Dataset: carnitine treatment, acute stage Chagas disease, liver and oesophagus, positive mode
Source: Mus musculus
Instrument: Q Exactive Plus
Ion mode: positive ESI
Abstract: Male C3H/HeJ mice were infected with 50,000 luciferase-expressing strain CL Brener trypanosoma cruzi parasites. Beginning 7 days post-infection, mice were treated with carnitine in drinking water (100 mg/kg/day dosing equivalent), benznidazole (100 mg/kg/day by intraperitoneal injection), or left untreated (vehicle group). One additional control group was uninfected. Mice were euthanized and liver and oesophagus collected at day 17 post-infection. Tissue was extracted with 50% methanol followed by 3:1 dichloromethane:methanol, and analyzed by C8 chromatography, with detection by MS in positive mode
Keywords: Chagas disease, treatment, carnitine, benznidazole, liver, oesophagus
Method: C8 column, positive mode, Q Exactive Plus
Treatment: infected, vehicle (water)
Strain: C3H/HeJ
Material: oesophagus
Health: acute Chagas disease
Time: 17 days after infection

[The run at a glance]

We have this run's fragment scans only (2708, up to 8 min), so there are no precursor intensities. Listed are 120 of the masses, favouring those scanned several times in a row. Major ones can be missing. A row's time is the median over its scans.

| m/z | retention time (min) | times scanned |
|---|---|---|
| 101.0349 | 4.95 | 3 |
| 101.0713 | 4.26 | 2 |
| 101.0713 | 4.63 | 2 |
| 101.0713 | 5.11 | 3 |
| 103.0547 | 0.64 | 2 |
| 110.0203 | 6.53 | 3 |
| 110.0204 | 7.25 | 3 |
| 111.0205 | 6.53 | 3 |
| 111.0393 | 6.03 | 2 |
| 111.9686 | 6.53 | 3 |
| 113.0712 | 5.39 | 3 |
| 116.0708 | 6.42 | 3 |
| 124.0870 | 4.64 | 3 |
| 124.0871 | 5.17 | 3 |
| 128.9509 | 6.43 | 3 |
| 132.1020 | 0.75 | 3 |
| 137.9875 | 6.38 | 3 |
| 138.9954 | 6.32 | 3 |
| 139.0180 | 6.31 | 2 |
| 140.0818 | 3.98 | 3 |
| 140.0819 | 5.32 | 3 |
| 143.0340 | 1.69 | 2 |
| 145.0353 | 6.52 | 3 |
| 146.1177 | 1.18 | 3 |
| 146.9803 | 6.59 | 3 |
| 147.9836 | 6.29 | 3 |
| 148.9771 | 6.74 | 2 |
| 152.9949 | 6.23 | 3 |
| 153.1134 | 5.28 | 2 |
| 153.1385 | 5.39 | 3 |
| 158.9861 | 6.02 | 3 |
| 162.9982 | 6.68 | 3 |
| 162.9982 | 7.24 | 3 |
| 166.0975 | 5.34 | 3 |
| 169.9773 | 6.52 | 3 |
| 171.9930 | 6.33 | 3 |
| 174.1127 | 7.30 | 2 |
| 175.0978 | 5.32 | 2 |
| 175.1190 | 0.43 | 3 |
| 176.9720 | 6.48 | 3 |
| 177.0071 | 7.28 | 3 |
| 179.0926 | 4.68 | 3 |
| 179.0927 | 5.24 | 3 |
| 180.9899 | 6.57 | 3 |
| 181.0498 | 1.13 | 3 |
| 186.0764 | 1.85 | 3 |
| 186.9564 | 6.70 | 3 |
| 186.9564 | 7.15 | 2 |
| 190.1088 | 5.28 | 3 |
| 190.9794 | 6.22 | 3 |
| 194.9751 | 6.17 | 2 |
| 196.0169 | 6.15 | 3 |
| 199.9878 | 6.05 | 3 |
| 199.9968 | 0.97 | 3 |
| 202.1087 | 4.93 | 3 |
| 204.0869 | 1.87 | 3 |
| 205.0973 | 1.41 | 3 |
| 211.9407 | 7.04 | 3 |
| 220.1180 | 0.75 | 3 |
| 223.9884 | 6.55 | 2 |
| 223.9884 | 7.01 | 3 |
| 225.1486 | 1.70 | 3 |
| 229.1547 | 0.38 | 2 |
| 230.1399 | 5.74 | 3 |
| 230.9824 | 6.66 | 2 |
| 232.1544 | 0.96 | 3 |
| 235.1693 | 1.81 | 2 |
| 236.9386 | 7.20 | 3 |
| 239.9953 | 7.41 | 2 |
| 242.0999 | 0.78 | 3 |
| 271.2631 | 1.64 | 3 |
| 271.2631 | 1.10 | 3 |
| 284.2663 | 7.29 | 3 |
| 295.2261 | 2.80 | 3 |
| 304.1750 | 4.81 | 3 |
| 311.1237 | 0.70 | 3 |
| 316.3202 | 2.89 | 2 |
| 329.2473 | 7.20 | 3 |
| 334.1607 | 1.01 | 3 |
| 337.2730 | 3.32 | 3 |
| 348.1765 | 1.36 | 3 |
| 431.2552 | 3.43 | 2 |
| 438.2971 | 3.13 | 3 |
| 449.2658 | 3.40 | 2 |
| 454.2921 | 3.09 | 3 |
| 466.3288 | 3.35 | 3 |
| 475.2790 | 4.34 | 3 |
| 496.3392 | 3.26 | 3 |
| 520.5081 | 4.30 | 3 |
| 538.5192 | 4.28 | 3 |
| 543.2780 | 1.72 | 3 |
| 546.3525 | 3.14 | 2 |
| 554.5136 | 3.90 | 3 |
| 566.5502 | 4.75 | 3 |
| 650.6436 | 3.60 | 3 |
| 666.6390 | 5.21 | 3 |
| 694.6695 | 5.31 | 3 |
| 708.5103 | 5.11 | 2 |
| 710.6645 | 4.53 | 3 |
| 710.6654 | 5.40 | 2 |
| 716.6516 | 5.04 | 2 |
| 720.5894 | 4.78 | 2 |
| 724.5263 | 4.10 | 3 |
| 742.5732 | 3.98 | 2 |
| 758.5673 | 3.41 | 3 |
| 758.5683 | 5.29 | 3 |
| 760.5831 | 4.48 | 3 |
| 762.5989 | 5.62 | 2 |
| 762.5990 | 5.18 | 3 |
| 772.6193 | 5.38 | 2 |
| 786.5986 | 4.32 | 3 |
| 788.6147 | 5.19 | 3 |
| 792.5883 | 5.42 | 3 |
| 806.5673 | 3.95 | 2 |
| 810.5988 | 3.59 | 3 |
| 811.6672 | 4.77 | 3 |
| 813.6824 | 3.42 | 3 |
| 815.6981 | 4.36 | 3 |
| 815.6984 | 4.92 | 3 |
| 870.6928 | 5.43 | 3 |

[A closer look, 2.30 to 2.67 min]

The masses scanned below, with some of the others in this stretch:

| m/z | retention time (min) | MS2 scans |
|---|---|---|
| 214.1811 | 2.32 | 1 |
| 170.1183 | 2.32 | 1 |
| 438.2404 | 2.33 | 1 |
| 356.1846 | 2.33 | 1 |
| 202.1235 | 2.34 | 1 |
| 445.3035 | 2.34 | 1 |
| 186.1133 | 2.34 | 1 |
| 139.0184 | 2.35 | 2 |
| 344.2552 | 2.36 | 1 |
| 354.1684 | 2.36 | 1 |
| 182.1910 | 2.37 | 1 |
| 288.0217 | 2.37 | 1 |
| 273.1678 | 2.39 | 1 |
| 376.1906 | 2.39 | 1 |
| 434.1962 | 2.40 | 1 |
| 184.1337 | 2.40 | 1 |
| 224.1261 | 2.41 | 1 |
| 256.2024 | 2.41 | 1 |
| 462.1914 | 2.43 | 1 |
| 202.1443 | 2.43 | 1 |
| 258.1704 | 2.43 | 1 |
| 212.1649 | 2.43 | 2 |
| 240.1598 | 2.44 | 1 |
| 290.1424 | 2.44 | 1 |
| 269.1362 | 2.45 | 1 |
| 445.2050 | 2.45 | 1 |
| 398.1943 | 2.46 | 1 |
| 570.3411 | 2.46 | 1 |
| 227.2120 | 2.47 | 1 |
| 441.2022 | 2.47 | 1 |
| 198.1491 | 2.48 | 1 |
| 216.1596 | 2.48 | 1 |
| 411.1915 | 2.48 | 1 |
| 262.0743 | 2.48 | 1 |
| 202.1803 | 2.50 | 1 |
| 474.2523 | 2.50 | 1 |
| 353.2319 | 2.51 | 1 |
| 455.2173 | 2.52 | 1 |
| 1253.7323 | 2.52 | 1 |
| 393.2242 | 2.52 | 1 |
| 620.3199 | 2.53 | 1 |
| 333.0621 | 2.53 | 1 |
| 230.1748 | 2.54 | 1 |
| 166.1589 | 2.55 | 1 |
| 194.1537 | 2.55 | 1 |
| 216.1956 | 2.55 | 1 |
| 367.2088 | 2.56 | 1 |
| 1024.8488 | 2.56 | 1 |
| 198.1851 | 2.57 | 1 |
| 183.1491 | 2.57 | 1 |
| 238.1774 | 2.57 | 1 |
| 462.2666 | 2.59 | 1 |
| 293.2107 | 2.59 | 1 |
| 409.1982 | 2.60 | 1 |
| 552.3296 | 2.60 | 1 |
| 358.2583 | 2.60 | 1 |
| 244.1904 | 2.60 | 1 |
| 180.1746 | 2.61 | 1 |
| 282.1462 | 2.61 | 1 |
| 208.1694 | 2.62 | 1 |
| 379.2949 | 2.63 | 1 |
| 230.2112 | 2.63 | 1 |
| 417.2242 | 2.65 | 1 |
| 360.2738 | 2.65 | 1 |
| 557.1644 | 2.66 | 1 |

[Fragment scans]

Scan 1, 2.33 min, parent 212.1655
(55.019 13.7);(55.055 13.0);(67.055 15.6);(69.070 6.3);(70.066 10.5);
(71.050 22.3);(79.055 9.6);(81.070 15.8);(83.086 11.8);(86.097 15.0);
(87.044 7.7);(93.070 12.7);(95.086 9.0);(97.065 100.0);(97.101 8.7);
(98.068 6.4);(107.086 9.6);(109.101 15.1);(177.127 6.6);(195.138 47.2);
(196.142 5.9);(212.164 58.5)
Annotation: The ion is C12H22NO2+. (p = 0.99).
Peak formulas, by exact mass:
  55.019 C3H3O+
  55.055 C4H7+
  67.055 C5H7+
  69.070 C5H9+
  70.066 C4H8N+
  71.050 C4H7O+
  79.055 C6H7+
  81.070 C6H9+
  83.086 C6H11+
  86.097 C5H12N+
  87.044 C4H7O2+
  93.070 C7H9+
  95.086 C7H11+
  97.065 C6H9O+
  97.101 C7H13+
  107.086 C8H11+
  109.101 C8H13+
  177.127 C12H17O+ loss of H2O + NH3
  195.138 C12H19O2+ loss of NH3
  212.164 precursor

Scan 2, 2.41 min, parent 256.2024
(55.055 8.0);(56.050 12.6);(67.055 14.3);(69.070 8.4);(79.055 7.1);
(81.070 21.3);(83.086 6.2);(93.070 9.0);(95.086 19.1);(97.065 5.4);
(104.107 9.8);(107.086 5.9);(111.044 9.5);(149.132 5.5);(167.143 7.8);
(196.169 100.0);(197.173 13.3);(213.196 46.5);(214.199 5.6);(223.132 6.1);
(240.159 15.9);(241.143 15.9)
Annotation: Formula candidates: C13H26N3O2+, score 0.66. If C13H26N3O2+: fragment formulas: 213.196 C12H25N2O+, 196.169 C12H22NO+, 167.143 C11H19O+, 149.132 C11H17+, 111.044 C6H7O2+, 107.086 C8H11+, 104.107 C5H14NO+, 97.065 C6H9O+, 95.086 C7H11+, 93.070 C7H9+, 83.086 C6H11+, 81.070 C6H9+, 79.055 C6H7+, 69.070 C5H9+, 67.055 C5H7+, 56.050 C3H6N+, 55.055 C4H7+.

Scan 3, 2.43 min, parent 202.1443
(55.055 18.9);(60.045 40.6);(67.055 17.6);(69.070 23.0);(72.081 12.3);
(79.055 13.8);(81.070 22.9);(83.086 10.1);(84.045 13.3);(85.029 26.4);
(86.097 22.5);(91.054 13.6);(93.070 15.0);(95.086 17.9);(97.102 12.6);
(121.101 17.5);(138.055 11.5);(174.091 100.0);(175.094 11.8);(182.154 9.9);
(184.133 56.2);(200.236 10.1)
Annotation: Ion formula probably C10H20NO3+. (p = 0.90).
Peak formulas, by exact mass:
  55.055 C4H7+
  60.045 C2H6NO+
  67.055 C5H7+
  69.070 C5H9+
  72.081 C4H10N+
  79.055 C6H7+
  81.070 C6H9+
  83.086 C6H11+
  84.045 C4H6NO+
  85.029 C4H5O2+
  86.097 C5H12N+
  91.054 C7H7+
  93.070 C7H9+
  95.086 C7H11+
  97.102 C7H13+
  121.101 C9H13+
  184.133 C10H18NO2+ loss of H2O

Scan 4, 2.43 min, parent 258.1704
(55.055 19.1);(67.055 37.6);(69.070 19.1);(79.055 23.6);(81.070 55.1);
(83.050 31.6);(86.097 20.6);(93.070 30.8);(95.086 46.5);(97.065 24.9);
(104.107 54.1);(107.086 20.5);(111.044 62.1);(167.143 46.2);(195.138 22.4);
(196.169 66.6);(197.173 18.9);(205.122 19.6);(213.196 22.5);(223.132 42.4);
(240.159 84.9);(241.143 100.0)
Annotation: The ion is C13H24NO4+. (p = 1.00).
Peak formulas, by exact mass:
  55.055 C4H7+
  67.055 C5H7+
  69.070 C5H9+
  79.055 C6H7+
  81.070 C6H9+
  83.050 C5H7O+
  93.070 C7H9+
  95.086 C7H11+
  97.065 C6H9O+
  107.086 C8H11+
  111.044 C6H7O2+
  167.143 C11H19O+ loss of C2H5NO3
  195.138 C12H19O2+ loss of CH5NO2
  196.169 C12H22NO+ loss of CH2O3
  205.122 C13H17O2+ loss of 2 H2O + NH3
  240.159 C13H22NO3+ loss of H2O

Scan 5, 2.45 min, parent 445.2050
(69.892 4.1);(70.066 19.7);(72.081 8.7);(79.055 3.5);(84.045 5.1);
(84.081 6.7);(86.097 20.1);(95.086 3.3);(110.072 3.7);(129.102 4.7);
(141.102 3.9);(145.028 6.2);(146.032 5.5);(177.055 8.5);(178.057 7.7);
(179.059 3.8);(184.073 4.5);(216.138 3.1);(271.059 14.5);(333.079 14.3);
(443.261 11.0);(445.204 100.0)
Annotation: Fragments with one fitting formula: 110.072 C5H8N3+, 95.086 C7H11+, 86.097 C5H12N+, 84.081 C5H10N+, 84.045 C4H6NO+, 79.055 C6H7+, 72.081 C4H10N+, 70.066 C4H8N+. Commonly read as 110.072 (histidine immonium), 84.081 (lysine or pipecolate immonium), 84.045 (glutamate or glutamine fragment), though other structures fit.

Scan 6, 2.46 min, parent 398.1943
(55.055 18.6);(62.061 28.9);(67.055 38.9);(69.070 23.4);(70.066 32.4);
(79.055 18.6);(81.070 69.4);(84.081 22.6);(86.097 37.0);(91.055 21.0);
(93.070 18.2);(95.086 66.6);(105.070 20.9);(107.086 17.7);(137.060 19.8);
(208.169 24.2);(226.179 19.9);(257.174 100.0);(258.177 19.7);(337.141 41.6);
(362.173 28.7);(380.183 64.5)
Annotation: Fragments with one fitting formula: 107.086 C8H11+, 105.070 C8H9+, 95.086 C7H11+, 93.070 C7H9+, 91.055 C7H7+, 86.097 C5H12N+, 84.081 C5H10N+, 81.070 C6H9+, 79.055 C6H7+, 70.066 C4H8N+, 69.070 C5H9+, 67.055 C5H7+, 62.061 C2H8NO+, 55.055 C4H7+. Commonly read as 91.055 (benzyl or tropylium), 84.081 (lysine or pipecolate immonium), 70.066 (proline immonium), though other structures fit. Formula candidates: C16H33NO8P+, score 0.32.

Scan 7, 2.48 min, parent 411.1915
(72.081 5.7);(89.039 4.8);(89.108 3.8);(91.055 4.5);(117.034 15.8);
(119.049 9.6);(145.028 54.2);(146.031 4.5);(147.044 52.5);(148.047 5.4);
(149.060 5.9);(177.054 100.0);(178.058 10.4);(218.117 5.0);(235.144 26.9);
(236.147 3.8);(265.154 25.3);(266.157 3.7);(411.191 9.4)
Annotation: Likely COc1cc(C=CC(=O)NCCCCNC(=O)C=Cc2ccc(O)cc2)ccc1O (C23H26N2O5, [M+H]+). (p = 0.73). Likely class: Cinnamic acids and derivatives.
Chance of each structure for C23H26N2O5 [M+H]+:
  COc1cc(C=CC(=O)NCCCCNC(=O)C=Cc2ccc(O)cc2)ccc1O 73%
  Coumaroyl feruloylputrescine, COc1cc(C=CC(=O)N(CCCCN)C(=O)C=Cc2ccc(O)cc2)ccc1O 4%
  something else 23%
Peak formulas, by exact mass:
  72.081 C4H10N+
  89.039 C7H5+
  91.055 C7H7+ benzyl/tropylium
  117.034 C8H5O+
  119.049 C8H7O+ (piece *C=Cc1ccc(O)cc1)
  145.028 C9H5O2+
  147.044 C9H7O2+ coumaroyl acylium
  149.060 C9H9O2+
  177.054 C10H9O3+ feruloyl acylium
  218.117 C13H16NO2+ (piece *CCCCNC(=O)C=Cc1ccc(O)cc1)
  235.144 C13H19N2O2+ (piece *NCCCCNC(=O)C=Cc1ccc(O)cc1)
  265.154 C14H21N2O3+
  411.191 precursor

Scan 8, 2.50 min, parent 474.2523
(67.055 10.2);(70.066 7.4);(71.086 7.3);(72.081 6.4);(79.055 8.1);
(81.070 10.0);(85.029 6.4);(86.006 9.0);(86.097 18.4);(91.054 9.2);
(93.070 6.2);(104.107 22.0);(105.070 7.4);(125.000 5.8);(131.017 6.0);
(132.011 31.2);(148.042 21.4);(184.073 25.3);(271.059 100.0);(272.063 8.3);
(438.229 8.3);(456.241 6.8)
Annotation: Likely formula C23H39NO7S ([M+H]+, ion C23H40NO7S+). A better scan would help confirm this. (p = 0.77).
Peak formulas, by exact mass:
  67.055 C5H7+
  70.066 C4H8N+
  71.086 C5H11+
  72.081 C4H10N+
  79.055 C6H7+
  81.070 C6H9+
  85.029 C4H5O2+
  86.006 C3H4NS+
  86.097 C5H12N+
  91.054 C7H7+
  93.070 C7H9+
  104.107 C5H14NO+
  105.070 C8H9+
  131.017 C5H7O2S+
  132.011 C4H6NO2S+
  148.042 C5H10NO2S+
  456.241 C23H38NO6S+ loss of H2O

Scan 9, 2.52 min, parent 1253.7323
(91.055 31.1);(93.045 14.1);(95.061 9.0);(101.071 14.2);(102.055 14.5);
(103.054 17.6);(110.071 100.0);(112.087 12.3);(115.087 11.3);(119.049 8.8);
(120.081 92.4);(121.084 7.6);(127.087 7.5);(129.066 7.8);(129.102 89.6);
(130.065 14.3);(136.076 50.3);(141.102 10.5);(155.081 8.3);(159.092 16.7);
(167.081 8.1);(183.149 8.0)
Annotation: Fragments with one fitting formula: 159.092 C10H11N2+, 130.065 C9H8N+, 129.066 C5H9N2O2+, 120.081 C8H10N+, 115.087 C5H11N2O+, 112.087 C5H10N3+, 110.071 C5H8N3+, 103.054 C8H7+, 102.055 C4H8NO2+, 101.071 C4H9N2O+, 95.061 C5H7N2+, 93.045 C5H5N2+, 91.055 C7H7+. Commonly read as 159.092 (tryptophan immonium), 120.081 (phenylalanine immonium), 110.071 (histidine immonium), though other structures fit.

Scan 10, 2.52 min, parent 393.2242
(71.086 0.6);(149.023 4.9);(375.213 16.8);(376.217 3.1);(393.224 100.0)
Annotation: [M+Na]+ of C20H34O6; best candidate, uncertain: 6-keto-PGF1a, CCCCCC(O)C=CC1C(O)CC(O)C1CC(=O)CCCCC(=O)O. (p = 0.63). Likely class: Fatty Acyls.
Chance of each structure for C20H34O6 [M+Na]+:
  6-keto-PGF1a, CCCCCC(O)C=CC1C(O)CC(O)C1CC(=O)CCCCC(=O)O 63%
  TXB2, CCCCCC(O)C=CC1OC(O)CC(O)C1CC=CCCCC(=O)O 12%
  19R-Hydroxy-PGE1, CC(O)CCCC(O)C=CC1C(O)CC(=O)C1CCCCCCC(=O)O 6%
  something else 19%
Peak formulas, by exact mass:
  149.023 C8H5O3+
  375.213 C20H32NaO5+ loss of H2O
  393.224 precursor

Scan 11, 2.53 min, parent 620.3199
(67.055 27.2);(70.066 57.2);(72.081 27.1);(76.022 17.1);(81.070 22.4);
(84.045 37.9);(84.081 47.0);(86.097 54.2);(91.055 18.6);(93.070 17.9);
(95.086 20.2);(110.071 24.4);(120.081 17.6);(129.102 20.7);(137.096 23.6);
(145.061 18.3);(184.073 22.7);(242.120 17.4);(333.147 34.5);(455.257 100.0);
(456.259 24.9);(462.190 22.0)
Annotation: Ion formula probably C28H50N3O10S+. Another ion of the same compound would help confirm this. (p = 0.54).
Peak formulas, by exact mass:
  67.055 C5H7+
  70.066 C4H8N+
  72.081 C4H10N+
  76.022 C2H6NS+
  81.070 C6H9+
  84.045 C4H6NO+
  84.081 C5H10N+
  86.097 C5H12N+
  91.055 C7H7+
  93.070 C7H9+
  95.086 C7H11+
  110.071 C5H8N3+
  120.081 C8H10N+
  129.102 C6H13N2O+
  137.096 C9H13O+
  145.061 C5H9N2O3+
  242.120 C12H20NO2S+
  333.147 C14H25N2O5S+
  462.190 C19H32N3O8S+

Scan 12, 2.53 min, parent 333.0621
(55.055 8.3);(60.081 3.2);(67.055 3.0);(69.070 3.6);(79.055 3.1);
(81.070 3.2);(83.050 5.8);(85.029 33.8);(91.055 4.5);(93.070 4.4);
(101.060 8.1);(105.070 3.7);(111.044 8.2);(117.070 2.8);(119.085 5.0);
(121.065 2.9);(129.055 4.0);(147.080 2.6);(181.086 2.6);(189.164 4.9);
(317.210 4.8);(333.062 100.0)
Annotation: Fragments with one fitting formula: 119.085 C9H11+, 117.070 C9H9+, 111.044 C6H7O2+, 105.070 C8H9+, 101.060 C5H9O2+, 93.070 C7H9+, 91.055 C7H7+, 85.029 C4H5O2+, 83.050 C5H7O+, 81.070 C6H9+, 79.055 C6H7+, 69.070 C5H9+, 67.055 C5H7+, 60.081 C3H10N+, 55.055 C4H7+. Commonly read as 85.029 (the acylcarnitine marker), though other structures fit.

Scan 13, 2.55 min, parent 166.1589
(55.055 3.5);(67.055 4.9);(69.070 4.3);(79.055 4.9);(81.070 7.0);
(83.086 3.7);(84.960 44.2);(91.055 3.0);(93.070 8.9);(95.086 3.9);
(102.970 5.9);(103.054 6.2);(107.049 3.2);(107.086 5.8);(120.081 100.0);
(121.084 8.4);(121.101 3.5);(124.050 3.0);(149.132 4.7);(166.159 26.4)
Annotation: Ion formula probably C11H20N+. Much of the strong signal is not assigned to this ion.

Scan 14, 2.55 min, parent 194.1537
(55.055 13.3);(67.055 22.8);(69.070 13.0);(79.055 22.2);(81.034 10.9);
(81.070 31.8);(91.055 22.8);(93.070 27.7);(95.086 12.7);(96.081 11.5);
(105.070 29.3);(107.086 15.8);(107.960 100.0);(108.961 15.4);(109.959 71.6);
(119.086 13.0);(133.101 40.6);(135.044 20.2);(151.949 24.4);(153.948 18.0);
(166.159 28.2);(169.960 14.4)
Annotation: Ion formula probably C12H20NO+. (p = 0.73).
Peak formulas, by exact mass:
  55.055 C4H7+
  67.055 C5H7+
  69.070 C5H9+
  79.055 C6H7+
  81.034 C5H5O+
  81.070 C6H9+
  91.055 C7H7+
  93.070 C7H9+
  95.086 C7H11+ loss of C5H9NO
  96.081 C6H10N+ loss of C6H10O
  105.070 C8H9+ loss of C4H11NO
  107.086 C8H11+ loss of C4H9NO
  119.086 C9H11+ loss of C3H9NO
  133.101 C10H13+ loss of C2H7NO
  166.159 C11H20N+ loss of CO

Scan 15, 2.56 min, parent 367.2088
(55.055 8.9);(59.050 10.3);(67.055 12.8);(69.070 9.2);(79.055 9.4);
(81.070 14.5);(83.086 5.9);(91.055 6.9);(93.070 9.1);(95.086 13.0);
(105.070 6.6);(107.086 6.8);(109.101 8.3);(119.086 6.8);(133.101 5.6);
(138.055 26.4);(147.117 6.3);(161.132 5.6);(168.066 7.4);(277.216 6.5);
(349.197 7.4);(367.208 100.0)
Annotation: Fragments with one fitting formula: 161.132 C12H17+, 147.117 C11H15+, 133.101 C10H13+, 119.086 C9H11+, 109.101 C8H13+, 107.086 C8H11+, 105.070 C8H9+, 95.086 C7H11+, 93.070 C7H9+, 91.055 C7H7+, 83.086 C6H11+, 81.070 C6H9+, 79.055 C6H7+, 69.070 C5H9+, 67.055 C5H7+, 59.050 C3H7O+, 55.055 C4H7+. Commonly read as 91.055 (benzyl or tropylium), though other structures fit.

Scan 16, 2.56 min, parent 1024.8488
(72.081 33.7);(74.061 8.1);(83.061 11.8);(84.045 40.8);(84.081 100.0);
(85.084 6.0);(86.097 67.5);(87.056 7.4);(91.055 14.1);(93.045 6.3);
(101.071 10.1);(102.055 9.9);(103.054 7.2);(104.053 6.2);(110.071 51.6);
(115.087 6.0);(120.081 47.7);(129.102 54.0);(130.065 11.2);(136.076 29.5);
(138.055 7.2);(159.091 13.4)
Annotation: Fragments with one fitting formula: 159.091 C10H11N2+, 130.065 C9H8N+, 120.081 C8H10N+, 115.087 C5H11N2O+, 110.071 C5H8N3+, 103.054 C8H7+, 102.055 C4H8NO2+, 101.071 C4H9N2O+, 93.045 C5H5N2+, 91.055 C7H7+, 87.056 C3H7N2O+, 86.097 C5H12N+, 84.081 C5H10N+, 84.045 C4H6NO+, 83.061 C4H7N2+, 74.061 C3H8NO+, 72.081 C4H10N+. Commonly read as 120.081 (phenylalanine immonium), 110.071 (histidine immonium), 86.097 (leucine or isoleucine immonium), though other structures fit.

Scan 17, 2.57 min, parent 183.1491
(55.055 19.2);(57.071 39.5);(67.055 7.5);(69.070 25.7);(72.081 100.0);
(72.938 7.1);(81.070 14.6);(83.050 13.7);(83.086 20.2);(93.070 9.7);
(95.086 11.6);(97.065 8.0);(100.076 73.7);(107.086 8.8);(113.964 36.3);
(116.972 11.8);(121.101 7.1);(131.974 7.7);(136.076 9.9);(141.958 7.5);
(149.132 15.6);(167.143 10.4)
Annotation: The ion is C10H19N2O+. (p = 1.00).
Peak formulas, by exact mass:
  55.055 C4H7+
  57.071 C4H9+
  67.055 C5H7+
  69.070 C5H9+
  72.081 C4H10N+
  81.070 C6H9+
  83.050 C5H7O+
  83.086 C6H11+
  93.070 C7H9+ loss of C3H10N2O
  95.086 C7H11+ loss of C3H8N2O
  97.065 C6H9O+ loss of C4H10N2
  100.076 C5H10NO+ loss of C5H9N
  107.086 C8H11+ loss of C2H8N2O
  121.101 C9H13+ loss of CH6N2O

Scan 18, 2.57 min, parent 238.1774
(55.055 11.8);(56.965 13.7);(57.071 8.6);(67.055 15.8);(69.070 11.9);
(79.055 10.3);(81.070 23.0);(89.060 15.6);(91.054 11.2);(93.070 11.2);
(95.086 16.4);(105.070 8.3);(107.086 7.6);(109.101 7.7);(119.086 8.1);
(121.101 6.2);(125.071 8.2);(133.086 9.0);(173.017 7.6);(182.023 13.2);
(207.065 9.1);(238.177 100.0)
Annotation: The ion is C12H25NNaO2+. Another ion of the same compound would help confirm this. (p = 0.98).
Peak formulas, by exact mass:
  55.055 C4H7+
  57.071 C4H9+
  67.055 C5H7+
  69.070 C5H9+
  79.055 C6H7+
  81.070 C6H9+
  91.054 C7H7+
  93.070 C7H9+
  95.086 C7H11+
  105.070 C8H9+
  107.086 C8H11+
  109.101 C8H13+
  119.086 C9H11+
  121.101 C9H13+
  238.177 precursor

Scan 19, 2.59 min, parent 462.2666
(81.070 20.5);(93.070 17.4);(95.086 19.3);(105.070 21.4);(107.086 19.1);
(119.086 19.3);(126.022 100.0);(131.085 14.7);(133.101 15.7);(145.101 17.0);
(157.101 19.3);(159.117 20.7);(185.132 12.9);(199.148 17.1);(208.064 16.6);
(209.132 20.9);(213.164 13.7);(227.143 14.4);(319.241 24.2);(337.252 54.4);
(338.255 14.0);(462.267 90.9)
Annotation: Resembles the [M+H-2H2O]+ spectrum of Taurocholic acid (CC(CCC(=O)NCCS(=O)(=O)O)C1CCC2C3C(O)CC4CC(O)CCC4(C)C3CC(O)C12C, m/z 480.2778); the precursor differs by -H2O. 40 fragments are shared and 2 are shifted. That gives C26H40NO4S+. The scaffold is a hypothesis.
Peak formulas, by exact mass:
  81.070 C6H9+
  93.070 C7H9+
  95.086 C7H11+
  105.070 C8H9+
  107.086 C8H11+
  119.086 C9H11+
  126.022 C2H8NO3S+
  131.085 C10H11+
  133.101 C10H13+
  145.101 C11H13+
  157.101 C12H13+
  159.117 C12H15+
  185.132 C14H17+
  199.148 C15H19+
  208.064 C7H14NO4S+
  209.132 C16H17+
  213.164 C16H21+
  319.241 C24H31+
  337.252 C24H33O+
  462.267 precursor

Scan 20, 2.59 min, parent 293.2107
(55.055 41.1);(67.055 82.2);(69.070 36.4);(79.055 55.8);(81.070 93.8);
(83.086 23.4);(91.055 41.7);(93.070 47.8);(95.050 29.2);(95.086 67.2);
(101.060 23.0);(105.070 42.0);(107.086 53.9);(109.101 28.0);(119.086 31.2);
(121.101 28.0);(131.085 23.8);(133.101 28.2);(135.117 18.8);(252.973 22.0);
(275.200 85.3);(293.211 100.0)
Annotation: The ion is C18H29O3+. (p = 1.00). Likely class: Fatty Acyls.
Peak formulas, by exact mass:
  55.055 C4H7+
  67.055 C5H7+
  69.070 C5H9+
  79.055 C6H7+
  81.070 C6H9+
  83.086 C6H11+
  91.055 C7H7+
  93.070 C7H9+
  95.050 C6H7O+
  95.086 C7H11+
  101.060 C5H9O2+
  105.070 C8H9+
  107.086 C8H11+
  109.101 C8H13+
  119.086 C9H11+
  121.101 C9H13+
  131.085 C10H11+
  133.101 C10H13+
  135.117 C10H15+
  275.200 C18H27O2+ loss of H2O
  293.211 precursor

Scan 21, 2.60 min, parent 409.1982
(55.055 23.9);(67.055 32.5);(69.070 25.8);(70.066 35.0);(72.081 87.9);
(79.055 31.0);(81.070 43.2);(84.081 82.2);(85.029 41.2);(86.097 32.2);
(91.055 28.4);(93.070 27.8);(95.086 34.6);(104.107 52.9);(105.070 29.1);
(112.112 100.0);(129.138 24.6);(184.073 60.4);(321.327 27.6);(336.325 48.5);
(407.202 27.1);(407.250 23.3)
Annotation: Elutes with scan 10, and together they fit one molecule, C20H34O6, as [M+Na]+ there and [M+K]+ here. Without that clue: Fragments with one fitting formula: 129.138 C7H17N2+, 112.112 C7H14N+, 105.070 C8H9+, 104.107 C5H14NO+, 95.086 C7H11+, 93.070 C7H9+, 91.055 C7H7+, 86.097 C5H12N+, 85.029 C4H5O2+, 84.081 C5H10N+, 81.070 C6H9+, 79.055 C6H7+, 72.081 C4H10N+, 70.066 C4H8N+, 69.070 C5H9+, 67.055 C5H7+, 55.055 C4H7+. Commonly read as 104.107 (choline), 91.055 (benzyl or tropylium), 84.081 (lysine or pipecolate immonium), though other structures fit. Formula candidates: C20H29N2O7+, score 0.10.

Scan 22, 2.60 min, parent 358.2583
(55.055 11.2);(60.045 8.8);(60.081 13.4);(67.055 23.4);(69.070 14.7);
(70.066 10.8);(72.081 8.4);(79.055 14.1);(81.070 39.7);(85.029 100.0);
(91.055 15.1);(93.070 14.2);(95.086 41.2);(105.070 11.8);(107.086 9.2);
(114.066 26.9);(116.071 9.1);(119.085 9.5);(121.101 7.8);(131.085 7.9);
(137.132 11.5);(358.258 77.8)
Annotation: Fragments are those of a acylcarnitine. Mass fits CAR 12:1;O, C19H35NO5, as [M+H]+. The places of the oxygens and of any double bond are not determined.
Peak formulas, by exact mass:
  55.055 C4H7+
  60.045 C2H6NO+
  60.081 C3H10N+
  67.055 C5H7+
  69.070 C5H9+
  70.066 C4H8N+
  72.081 C4H10N+
  79.055 C6H7+
  81.070 C6H9+
  85.029 C4H5O2+
  91.055 C7H7+
  93.070 C7H9+
  95.086 C7H11+
  105.070 C8H9+
  107.086 C8H11+
  116.071 C5H10NO2+
  119.085 C9H11+
  121.101 C9H13+
  131.085 C10H11+
  137.132 C10H17+
  358.258 precursor

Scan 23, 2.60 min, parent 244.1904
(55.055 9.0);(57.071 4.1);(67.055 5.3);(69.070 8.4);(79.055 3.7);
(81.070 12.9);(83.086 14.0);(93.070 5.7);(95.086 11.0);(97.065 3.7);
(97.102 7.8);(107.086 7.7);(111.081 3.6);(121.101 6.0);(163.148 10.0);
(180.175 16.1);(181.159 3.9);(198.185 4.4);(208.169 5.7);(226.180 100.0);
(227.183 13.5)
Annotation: Likely formula C13H25NO3 ([M+H]+, ion C13H26NO3+). (p = 0.98). Likely class: Fatty Acyls.
Chance of each structure for C13H25NO3 [M+H]+:
  13-amino-13-oxotridecanoic acid, NC(=O)CCCCCCCCCCCC(=O)O (in silico) 21%
  something else 79%
Peak formulas, by exact mass:
  55.055 C4H7+
  57.071 C4H9+
  67.055 C5H7+
  69.070 C5H9+
  81.070 C6H9+
  83.086 C6H11+
  93.070 C7H9+
  95.086 C7H11+
  97.102 C7H13+
  107.086 C8H11+
  121.101 C9H13+
  163.148 C12H19+
  180.175 C12H22N+ loss of CH2O2 + H2O
  198.185 C12H24NO+ loss of CH2O2
  208.169 C13H22NO+ loss of 2 H2O
  226.180 C13H24NO2+ loss of H2O

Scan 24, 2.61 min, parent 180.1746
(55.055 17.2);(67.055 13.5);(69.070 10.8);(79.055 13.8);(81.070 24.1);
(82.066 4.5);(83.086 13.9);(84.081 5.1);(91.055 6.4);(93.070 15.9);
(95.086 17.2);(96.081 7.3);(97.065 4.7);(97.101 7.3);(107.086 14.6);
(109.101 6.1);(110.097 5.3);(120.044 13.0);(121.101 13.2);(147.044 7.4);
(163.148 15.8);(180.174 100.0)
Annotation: The ion is C12H22N+. (p = 1.00).
Peak formulas, by exact mass:
  55.055 C4H7+
  67.055 C5H7+
  69.070 C5H9+
  79.055 C6H7+
  81.070 C6H9+ loss of C6H13N
  82.066 C5H8N+ loss of C7H14
  83.086 C6H11+ loss of C6H11N
  84.081 C5H10N+ loss of C7H12
  91.055 C7H7+
  93.070 C7H9+ loss of C5H13N
  95.086 C7H11+ loss of C5H11N
  96.081 C6H10N+ loss of C6H12
  97.101 C7H13+ loss of C5H9N
  107.086 C8H11+ loss of C4H11N
  109.101 C8H13+ loss of C4H9N
  110.097 C7H12N+ loss of C5H10
  121.101 C9H13+ loss of C3H9N
  163.148 C12H19+ loss of NH3
  180.174 precursor

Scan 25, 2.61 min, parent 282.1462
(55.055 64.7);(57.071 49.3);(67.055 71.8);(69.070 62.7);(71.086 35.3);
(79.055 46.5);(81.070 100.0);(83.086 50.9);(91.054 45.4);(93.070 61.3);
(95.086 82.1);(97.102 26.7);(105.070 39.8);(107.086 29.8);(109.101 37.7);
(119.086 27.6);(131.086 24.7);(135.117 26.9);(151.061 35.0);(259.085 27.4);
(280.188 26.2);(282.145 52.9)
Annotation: Elutes with scan 23, and together they fit one molecule, C13H25NO3, as [M+H]+ there and [M+K]+ here. Going by this scan only: Fragments with one fitting formula: 135.117 C10H15+, 131.086 C10H11+, 119.086 C9H11+, 109.101 C8H13+, 107.086 C8H11+, 105.070 C8H9+, 97.102 C7H13+, 95.086 C7H11+, 93.070 C7H9+, 91.054 C7H7+, 83.086 C6H11+, 81.070 C6H9+, 79.055 C6H7+, 71.086 C5H11+, 69.070 C5H9+, 67.055 C5H7+, 57.071 C4H9+, 55.055 C4H7+. Commonly read as 91.054 (benzyl or tropylium), though other structures fit. Formula candidates: C11H25NO5P+, score 0.24.

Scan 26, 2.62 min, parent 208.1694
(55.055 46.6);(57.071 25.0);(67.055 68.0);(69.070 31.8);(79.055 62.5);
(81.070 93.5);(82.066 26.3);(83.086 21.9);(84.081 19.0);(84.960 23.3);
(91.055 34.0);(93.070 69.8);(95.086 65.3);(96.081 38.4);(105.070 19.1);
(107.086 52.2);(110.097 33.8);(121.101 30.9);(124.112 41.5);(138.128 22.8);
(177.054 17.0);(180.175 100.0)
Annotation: Elutes with scan 23, and together they fit one molecule, C13H25NO3, as [M+H]+ there and [M+H-2H2O]+ here. The ion is then C13H22NO+.
Peak formulas, by exact mass:
  55.055 C4H7+
  57.071 C4H9+
  67.055 C5H7+
  69.070 C5H9+
  79.055 C6H7+
  81.070 C6H9+
  82.066 C5H8N+
  83.086 C6H11+
  84.081 C5H10N+
  91.055 C7H7+
  93.070 C7H9+
  95.086 C7H11+
  96.081 C6H10N+
  105.070 C8H9+
  107.086 C8H11+
  110.097 C7H12N+ loss of C6H10O
  121.101 C9H13+ loss of C4H9NO
  124.112 C8H14N+ loss of C5H8O
  138.128 C9H16N+ loss of C4H6O
  180.175 C12H22N+ loss of CO

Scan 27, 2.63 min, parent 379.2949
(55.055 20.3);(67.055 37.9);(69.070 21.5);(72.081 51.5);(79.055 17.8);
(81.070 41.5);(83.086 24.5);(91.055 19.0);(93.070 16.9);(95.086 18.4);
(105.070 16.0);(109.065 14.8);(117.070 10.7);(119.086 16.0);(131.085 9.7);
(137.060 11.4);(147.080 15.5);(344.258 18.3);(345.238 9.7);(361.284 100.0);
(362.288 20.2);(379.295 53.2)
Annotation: Likely formula C22H38N2O3 ([M+H]+, ion C22H39N2O3+). (p = 0.71).
Peak formulas, by exact mass:
  55.055 C4H7+
  67.055 C5H7+
  69.070 C5H9+
  72.081 C4H10N+
  79.055 C6H7+
  81.070 C6H9+
  83.086 C6H11+
  91.055 C7H7+
  93.070 C7H9+
  95.086 C7H11+
  105.070 C8H9+
  109.065 C7H9O+
  117.070 C9H9+
  119.086 C9H11+
  131.085 C10H11+
  137.060 C8H9O2+
  147.080 C10H11O+
  344.258 C22H34NO2+ loss of H2O + NH3
  361.284 C22H37N2O2+ loss of H2O
  379.295 precursor

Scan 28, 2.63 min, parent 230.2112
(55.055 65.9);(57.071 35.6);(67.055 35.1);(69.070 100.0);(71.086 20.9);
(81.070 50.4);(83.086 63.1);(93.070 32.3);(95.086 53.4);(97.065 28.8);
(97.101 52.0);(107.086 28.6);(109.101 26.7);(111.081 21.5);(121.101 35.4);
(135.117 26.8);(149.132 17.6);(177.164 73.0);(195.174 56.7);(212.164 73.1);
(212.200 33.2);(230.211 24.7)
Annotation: Likely formula C13H27NO2 ([M+H]+, ion C13H28NO2+). (p = 0.81). Likely class: Fatty Acyls.
Chance of each structure for C13H27NO2 [M+H]+:
  NC(=O)CCCCCCCCCCCCO (in silico) 7%
  13-amino-tridecanoic acid, NCCCCCCCCCCCCC(=O)O 5%
  12-aminotridecanoic acid, CC(N)CCCCCCCCCCC(=O)O 5%
  something else 83%
Peak formulas, by exact mass:
  55.055 C4H7+
  57.071 C4H9+
  67.055 C5H7+
  69.070 C5H9+
  71.086 C5H11+
  81.070 C6H9+
  83.086 C6H11+
  93.070 C7H9+
  95.086 C7H11+
  97.065 C6H9O+
  97.101 C7H13+
  107.086 C8H11+
  109.101 C8H13+
  111.081 C7H11O+
  121.101 C9H13+
  135.117 C10H15+
  149.132 C11H17+
  177.164 C13H21+ loss of 2 H2O + NH3
  195.174 C13H23O+ loss of H2O + NH3
  230.211 precursor

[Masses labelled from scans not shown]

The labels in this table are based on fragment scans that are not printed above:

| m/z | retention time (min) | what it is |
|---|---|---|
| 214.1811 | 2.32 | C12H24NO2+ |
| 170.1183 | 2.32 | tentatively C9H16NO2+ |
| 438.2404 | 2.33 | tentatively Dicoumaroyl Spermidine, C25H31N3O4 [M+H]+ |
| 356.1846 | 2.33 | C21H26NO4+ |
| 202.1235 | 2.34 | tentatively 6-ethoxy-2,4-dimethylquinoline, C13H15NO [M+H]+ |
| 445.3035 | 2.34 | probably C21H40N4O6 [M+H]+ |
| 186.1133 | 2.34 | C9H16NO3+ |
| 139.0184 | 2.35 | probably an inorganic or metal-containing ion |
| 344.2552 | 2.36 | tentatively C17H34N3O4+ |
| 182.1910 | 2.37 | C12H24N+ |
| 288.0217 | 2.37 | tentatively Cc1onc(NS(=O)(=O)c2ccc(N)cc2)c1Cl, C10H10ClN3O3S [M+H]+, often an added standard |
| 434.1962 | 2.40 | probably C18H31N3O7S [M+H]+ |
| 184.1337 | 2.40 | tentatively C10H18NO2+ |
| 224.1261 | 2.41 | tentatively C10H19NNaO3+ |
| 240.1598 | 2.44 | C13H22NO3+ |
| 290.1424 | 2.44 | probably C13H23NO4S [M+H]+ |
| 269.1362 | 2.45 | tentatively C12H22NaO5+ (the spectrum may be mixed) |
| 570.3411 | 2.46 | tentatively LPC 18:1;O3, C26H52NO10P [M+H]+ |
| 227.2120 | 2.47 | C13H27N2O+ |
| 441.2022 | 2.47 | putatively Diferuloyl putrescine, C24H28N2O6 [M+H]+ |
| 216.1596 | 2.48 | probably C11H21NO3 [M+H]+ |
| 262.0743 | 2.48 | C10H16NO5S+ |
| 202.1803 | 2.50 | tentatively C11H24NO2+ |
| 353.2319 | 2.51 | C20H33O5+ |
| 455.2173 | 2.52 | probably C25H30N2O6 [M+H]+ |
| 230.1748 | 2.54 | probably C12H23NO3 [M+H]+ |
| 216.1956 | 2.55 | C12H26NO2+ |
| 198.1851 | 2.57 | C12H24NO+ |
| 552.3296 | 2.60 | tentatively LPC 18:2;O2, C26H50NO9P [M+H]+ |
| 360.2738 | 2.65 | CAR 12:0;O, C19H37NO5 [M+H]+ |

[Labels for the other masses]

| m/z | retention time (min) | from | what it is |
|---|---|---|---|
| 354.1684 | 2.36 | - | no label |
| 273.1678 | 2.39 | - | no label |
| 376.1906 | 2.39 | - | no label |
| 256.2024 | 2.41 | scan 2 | no label |
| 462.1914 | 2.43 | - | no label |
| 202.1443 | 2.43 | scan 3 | tentatively C10H20NO3+ |
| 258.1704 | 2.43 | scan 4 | C13H24NO4+ |
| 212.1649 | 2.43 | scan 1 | C12H22NO2+ |
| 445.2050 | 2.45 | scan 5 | no label |
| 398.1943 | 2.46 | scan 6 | no label |
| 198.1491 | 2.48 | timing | probably [M+H-H2O]+ of the molecule that gives 216.1596 (C11H21NO3) |
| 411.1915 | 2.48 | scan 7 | likely COc1cc(C=CC(=O)NCCCCNC(=O)C=Cc2ccc(O)cc2)ccc1O, C23H26N2O5 [M+H]+ |
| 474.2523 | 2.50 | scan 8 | probably C23H39NO7S [M+H]+ |
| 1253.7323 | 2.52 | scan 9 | no label |
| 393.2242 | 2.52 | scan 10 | tentatively 6-keto-PGF1a, C20H34O6 [M+Na]+ |
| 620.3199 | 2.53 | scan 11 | tentatively C28H50N3O10S+ |
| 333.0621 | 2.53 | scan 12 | no label |
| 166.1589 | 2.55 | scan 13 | tentatively C11H20N+ (the spectrum may be mixed) |
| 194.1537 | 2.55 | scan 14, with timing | probably [M+H-2H2O]+ of the molecule that gives 230.1748 (C12H23NO3) |
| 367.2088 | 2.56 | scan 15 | no label |
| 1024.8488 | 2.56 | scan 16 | no label |
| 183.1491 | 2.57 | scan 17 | C10H19N2O+ |
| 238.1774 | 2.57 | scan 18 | probably C12H25NNaO2+ |
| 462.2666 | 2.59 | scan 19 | C26H40NO4S+ |
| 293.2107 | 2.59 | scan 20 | C18H29O3+ |
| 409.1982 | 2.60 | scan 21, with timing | probably [M+K]+ of the molecule that gives 393.2242 (tentatively 6-keto-PGF1a) |
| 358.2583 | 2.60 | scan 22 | CAR 12:1;O, C19H35NO5 [M+H]+ |
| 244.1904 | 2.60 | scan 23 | probably C13H25NO3 [M+H]+ |
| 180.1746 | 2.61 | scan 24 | C12H22N+ |
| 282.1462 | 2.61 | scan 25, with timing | probably [M+K]+ of the molecule that gives 244.1904 (C13H25NO3) |
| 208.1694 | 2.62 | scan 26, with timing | probably [M+H-2H2O]+ of the molecule that gives 244.1904 (C13H25NO3) |
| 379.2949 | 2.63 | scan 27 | probably C22H38N2O3 [M+H]+ |
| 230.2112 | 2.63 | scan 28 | probably C13H27NO2 [M+H]+ |
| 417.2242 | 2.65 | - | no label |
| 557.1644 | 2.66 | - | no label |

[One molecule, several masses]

- At 2.48 min, 2 masses probably come from one molecule, C11H21NO3: 216.1596 [M+H]+ and 198.1491 [M+H-H2O]+.
- At 2.52 min, 2 masses probably come from one molecule, tentatively 6-keto-PGF1a (C20H34O6): 393.2242 [M+Na]+ and 409.1982 [M+K]+.
- At 2.54 min, 2 masses probably come from one molecule, C12H23NO3: 230.1748 [M+H]+ and 194.1537 [M+H-2H2O]+.
- At 2.60 min, 3 masses probably come from one molecule, C13H25NO3: 244.1904 [M+H]+, 282.1462 [M+K]+ and 208.1694 [M+H-2H2O]+.